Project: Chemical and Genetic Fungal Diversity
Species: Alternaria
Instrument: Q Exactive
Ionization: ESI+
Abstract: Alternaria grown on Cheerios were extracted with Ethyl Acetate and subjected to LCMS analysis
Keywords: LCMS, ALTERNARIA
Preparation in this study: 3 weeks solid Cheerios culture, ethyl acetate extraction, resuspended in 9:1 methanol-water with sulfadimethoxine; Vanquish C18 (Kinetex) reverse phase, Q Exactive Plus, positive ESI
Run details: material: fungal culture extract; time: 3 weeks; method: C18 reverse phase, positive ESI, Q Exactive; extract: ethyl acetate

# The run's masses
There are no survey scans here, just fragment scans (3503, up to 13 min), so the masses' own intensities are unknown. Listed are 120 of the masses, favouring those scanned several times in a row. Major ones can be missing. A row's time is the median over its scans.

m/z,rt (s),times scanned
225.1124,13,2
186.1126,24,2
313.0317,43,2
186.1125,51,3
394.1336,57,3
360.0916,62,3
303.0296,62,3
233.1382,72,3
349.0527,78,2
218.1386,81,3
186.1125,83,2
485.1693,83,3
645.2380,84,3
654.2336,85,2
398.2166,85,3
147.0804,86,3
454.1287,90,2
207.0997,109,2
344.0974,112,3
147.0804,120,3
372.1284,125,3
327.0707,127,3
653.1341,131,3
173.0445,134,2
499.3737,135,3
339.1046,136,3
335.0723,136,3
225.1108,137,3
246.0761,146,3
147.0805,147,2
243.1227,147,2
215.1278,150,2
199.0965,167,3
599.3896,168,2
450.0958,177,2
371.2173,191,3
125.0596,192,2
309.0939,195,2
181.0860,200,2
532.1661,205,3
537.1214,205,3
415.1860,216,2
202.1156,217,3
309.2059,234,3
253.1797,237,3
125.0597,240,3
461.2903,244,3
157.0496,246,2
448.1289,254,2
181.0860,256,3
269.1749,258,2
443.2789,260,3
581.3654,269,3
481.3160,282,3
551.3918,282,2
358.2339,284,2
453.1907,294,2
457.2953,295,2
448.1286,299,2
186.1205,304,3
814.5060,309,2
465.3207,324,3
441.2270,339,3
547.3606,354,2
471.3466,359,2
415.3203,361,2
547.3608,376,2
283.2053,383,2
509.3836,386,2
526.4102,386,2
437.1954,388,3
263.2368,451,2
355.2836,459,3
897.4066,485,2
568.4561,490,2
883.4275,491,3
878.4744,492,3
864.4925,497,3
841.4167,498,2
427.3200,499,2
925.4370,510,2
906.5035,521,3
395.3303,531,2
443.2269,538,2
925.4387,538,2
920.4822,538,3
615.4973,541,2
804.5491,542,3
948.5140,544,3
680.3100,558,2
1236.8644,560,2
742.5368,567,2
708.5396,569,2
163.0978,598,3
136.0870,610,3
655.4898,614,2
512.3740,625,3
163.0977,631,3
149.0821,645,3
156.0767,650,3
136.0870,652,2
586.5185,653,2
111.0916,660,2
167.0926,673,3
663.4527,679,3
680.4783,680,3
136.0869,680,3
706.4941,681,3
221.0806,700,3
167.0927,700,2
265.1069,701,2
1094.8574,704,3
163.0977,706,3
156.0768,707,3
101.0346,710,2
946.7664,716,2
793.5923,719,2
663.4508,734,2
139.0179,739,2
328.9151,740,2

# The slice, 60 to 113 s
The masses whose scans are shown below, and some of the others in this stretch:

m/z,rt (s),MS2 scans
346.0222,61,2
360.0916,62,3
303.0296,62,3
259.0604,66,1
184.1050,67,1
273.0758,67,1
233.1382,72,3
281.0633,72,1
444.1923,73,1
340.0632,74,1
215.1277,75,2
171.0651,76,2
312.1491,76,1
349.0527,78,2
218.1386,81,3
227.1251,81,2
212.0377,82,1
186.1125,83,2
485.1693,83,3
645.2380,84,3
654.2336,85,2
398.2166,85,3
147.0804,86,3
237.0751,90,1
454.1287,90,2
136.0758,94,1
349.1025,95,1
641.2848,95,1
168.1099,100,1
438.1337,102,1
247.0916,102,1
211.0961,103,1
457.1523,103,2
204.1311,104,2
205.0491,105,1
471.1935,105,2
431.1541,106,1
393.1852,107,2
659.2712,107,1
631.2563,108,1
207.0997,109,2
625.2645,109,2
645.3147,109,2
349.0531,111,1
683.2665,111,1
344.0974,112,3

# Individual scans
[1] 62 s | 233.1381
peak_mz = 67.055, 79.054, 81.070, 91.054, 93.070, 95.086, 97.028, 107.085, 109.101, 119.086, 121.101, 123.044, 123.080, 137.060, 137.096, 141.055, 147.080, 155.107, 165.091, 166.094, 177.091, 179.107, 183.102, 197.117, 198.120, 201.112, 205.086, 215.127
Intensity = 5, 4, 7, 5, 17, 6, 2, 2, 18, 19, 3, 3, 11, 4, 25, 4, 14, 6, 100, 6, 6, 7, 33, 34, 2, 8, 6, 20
Likely formula C11H20O5 ([M+H]+, ion C11H21O5+). (p = 0.97)

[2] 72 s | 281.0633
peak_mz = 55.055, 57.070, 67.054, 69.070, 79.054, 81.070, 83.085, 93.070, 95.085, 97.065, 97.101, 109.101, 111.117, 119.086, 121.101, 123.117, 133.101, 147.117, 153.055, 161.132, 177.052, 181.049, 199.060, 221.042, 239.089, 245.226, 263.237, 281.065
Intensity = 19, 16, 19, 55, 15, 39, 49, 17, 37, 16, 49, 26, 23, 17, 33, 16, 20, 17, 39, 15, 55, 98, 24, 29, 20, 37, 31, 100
Losses from the precursor: C2H4O2 to 221.042. By mass alone: 153.055 C8H9O3+, 97.101 C7H13+, 83.085 C6H11+, 81.070 C6H9+, 69.070 C5H9+. Ranked ion formulas (unconfirmed): C11H14NaO7+ 0.13. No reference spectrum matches.

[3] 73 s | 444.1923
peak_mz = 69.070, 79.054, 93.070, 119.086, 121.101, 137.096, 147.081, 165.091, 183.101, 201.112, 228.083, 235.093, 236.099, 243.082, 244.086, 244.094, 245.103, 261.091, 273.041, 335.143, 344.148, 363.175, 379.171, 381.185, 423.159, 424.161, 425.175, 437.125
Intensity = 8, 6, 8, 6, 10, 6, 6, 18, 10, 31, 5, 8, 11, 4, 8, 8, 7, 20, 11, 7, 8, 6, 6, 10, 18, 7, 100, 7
By mass alone: 137.096 C9H13O+, 119.086 C9H11+, 93.070 C7H9+, 79.054 C6H7+, 69.070 C5H9+. No formula scored well. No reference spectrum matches.

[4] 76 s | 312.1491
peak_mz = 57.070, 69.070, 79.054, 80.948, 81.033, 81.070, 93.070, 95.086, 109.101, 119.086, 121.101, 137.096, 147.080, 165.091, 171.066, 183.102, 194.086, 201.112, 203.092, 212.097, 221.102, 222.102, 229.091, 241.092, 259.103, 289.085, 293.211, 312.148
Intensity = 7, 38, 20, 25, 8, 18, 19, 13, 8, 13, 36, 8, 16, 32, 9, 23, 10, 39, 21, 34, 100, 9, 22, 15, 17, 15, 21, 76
By mass alone: 165.091 C10H13O2+, 93.070 C7H9+, 81.070 C6H9+, 79.054 C6H7+, 69.070 C5H9+. No formula scored well. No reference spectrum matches.

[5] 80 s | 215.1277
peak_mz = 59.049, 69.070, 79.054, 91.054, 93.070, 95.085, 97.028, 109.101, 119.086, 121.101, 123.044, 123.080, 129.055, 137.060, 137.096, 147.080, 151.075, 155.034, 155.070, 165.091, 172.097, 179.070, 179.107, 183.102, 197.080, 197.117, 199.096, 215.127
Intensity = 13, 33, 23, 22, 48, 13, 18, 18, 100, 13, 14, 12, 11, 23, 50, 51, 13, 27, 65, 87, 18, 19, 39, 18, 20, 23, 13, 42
This mass peaks at the same time as that of scan 1, and the two masses fit one molecule, C11H20O5, as [M+H]+ there and [M+H-H2O]+ here. So this ion is probably C11H19O4+.

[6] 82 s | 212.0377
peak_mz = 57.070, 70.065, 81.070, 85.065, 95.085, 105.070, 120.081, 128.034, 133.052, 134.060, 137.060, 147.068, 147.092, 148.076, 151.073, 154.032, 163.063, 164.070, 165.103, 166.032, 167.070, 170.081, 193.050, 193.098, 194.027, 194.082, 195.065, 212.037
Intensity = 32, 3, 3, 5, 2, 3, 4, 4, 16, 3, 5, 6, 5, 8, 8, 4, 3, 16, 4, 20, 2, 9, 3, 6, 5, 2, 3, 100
Losses from the precursor: H2O to 194.027, CH2O2 to 166.032. Likely formula C9H9NO3S ([M+H]+, ion C9H10NO3S+). (p = 0.82)

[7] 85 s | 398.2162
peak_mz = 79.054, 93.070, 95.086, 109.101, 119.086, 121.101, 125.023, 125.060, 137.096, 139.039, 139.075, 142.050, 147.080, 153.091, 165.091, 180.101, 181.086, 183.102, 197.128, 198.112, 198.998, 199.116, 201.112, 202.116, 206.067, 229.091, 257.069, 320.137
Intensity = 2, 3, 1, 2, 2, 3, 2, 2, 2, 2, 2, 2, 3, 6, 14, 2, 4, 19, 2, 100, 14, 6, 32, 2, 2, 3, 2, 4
Best ion formula, uncertain: C20H32NO7+. (p = 0.51)

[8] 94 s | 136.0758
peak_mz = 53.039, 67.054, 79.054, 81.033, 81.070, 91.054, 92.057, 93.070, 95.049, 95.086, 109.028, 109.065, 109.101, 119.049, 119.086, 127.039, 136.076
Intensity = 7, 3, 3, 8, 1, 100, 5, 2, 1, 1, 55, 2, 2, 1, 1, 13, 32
Composition C8H10NO+; not identified further. (p = 0.99)

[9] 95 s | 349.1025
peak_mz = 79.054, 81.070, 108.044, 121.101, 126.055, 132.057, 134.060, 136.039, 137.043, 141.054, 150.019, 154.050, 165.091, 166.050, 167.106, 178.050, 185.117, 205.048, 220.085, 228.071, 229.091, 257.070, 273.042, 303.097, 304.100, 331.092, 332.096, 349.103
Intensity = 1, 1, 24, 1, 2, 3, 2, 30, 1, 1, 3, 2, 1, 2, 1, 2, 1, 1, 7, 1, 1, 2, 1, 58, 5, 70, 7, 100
Composition C16H17N2O7+; not identified further. (p = 0.99)

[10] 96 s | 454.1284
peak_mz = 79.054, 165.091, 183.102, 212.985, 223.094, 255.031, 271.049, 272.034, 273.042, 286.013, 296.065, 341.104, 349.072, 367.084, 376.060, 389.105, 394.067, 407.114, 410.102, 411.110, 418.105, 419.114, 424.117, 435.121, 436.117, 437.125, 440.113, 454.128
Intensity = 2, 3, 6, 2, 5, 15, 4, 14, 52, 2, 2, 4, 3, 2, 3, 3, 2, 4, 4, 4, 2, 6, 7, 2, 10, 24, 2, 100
Level 4: C27H20NO6+.

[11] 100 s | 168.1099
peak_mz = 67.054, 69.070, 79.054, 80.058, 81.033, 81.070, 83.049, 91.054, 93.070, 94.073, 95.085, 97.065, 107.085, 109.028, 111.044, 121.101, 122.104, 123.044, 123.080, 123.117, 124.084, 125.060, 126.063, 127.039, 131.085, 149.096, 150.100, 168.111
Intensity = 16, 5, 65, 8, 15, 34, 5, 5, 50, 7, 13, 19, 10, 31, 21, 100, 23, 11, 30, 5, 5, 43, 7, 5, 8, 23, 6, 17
Composition C10H15O2+; not identified further. What was isolated is the M+1 isotope of that ion. (p = 0.98)

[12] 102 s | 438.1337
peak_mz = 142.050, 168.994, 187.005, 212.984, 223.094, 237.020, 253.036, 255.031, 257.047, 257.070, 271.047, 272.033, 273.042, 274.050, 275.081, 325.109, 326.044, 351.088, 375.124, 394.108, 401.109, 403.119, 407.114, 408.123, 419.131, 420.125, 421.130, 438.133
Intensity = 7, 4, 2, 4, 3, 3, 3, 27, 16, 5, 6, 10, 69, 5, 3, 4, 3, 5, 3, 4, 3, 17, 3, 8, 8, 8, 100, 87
By mass alone: 142.050 C6H8NO3+. Ranked ion formulas (unconfirmed): C19H24N3O7S+ 0.16. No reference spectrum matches.

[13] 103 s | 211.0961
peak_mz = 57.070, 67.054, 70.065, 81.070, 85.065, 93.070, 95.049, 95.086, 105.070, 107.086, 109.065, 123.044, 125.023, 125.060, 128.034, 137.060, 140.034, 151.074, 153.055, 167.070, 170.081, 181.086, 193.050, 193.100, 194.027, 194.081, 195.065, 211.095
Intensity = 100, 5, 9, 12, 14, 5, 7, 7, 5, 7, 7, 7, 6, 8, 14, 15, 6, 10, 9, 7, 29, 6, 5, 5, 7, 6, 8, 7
Best ion formula, uncertain: C11H15O4+. (p = 0.86)

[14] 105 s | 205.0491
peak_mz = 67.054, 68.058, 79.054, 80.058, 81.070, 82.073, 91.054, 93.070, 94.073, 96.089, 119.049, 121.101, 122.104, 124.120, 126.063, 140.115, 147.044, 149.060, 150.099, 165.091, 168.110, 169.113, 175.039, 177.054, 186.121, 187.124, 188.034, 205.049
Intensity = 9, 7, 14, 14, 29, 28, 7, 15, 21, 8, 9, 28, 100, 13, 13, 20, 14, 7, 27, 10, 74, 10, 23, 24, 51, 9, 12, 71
Losses from the precursor: CO to 177.054, CH2O to 175.039. Best ion formula, uncertain: C11H9O4+. Some main peaks are unassigned, so the spectrum may be mixed.

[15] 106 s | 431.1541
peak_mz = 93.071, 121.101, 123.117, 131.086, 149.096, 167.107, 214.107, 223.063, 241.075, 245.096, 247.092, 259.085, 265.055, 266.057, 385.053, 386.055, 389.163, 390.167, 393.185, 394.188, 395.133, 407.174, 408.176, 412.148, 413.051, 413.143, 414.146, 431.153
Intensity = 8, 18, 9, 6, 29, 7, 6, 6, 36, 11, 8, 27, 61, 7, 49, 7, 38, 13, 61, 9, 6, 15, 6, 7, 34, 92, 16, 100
Losses from the precursor: H2O to 413.143. By mass alone: 167.107 C10H15O2+, 149.096 C10H13O+, 131.086 C10H11+, 123.117 C9H15+. No formula scored well. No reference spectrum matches.

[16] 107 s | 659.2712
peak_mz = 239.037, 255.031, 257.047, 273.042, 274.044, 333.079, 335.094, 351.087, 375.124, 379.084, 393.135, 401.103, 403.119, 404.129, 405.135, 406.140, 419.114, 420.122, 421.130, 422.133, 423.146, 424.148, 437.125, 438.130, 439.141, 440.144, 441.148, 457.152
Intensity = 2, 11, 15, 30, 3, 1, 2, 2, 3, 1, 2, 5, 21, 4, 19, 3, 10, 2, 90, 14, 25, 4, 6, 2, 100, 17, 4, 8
Ranked ion formulas (unconfirmed): C35H39N4O9+ 0.12. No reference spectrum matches.

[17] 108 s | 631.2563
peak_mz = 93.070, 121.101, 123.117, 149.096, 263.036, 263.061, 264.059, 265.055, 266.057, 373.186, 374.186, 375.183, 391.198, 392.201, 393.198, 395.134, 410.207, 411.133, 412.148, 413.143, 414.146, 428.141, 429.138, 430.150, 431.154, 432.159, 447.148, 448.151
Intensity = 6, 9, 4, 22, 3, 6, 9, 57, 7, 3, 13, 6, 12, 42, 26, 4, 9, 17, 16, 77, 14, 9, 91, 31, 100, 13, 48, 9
By mass alone: 149.096 C10H13O+, 93.070 C7H9+. No formula scored well. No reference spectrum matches.

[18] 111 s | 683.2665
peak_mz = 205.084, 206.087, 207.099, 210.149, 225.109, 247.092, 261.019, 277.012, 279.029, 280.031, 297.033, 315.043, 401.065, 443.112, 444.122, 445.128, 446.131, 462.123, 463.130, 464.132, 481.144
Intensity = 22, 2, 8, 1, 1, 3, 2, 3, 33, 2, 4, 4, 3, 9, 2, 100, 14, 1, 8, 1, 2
No formula scored well. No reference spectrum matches.

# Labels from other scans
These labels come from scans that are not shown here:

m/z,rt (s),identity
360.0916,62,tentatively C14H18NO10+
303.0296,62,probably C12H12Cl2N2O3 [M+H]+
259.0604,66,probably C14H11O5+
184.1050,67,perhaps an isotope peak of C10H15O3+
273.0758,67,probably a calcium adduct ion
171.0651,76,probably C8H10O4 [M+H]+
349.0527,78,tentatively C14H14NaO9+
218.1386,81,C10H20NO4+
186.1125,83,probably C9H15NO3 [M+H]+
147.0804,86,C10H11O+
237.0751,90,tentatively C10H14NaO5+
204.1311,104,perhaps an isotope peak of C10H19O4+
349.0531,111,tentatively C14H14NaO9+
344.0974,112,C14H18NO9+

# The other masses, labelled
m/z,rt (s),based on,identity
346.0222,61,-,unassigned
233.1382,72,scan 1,probably C11H20O5 [M+H]+
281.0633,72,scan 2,unassigned
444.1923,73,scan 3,unassigned
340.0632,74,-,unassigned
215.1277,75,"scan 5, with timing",probably [M+H-H2O]+ of the molecule that gives 233.1382 (C11H20O5)
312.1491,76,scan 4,unassigned
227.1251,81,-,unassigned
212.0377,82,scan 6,probably C9H9NO3S [M+H]+
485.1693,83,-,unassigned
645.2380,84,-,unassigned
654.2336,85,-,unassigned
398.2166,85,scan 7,tentatively C20H32NO7+
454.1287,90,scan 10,C27H20NO6+
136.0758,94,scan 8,C8H10NO+
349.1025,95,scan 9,C16H17N2O7+
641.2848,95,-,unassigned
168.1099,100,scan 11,perhaps an isotope peak of C10H15O2+
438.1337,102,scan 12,unassigned
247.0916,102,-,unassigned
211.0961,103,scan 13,tentatively C11H15O4+
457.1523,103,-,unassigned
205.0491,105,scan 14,tentatively C11H9O4+ (the spectrum may be mixed)
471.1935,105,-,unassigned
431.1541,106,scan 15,unassigned
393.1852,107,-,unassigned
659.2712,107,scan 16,unassigned
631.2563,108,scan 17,unassigned
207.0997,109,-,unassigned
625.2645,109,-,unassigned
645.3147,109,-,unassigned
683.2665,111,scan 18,unassigned

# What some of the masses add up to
- At 72 s, 2 masses probably come from one molecule, C11H20O5: 233.1382 [M+H]+ and 215.1277 [M+H-H2O]+.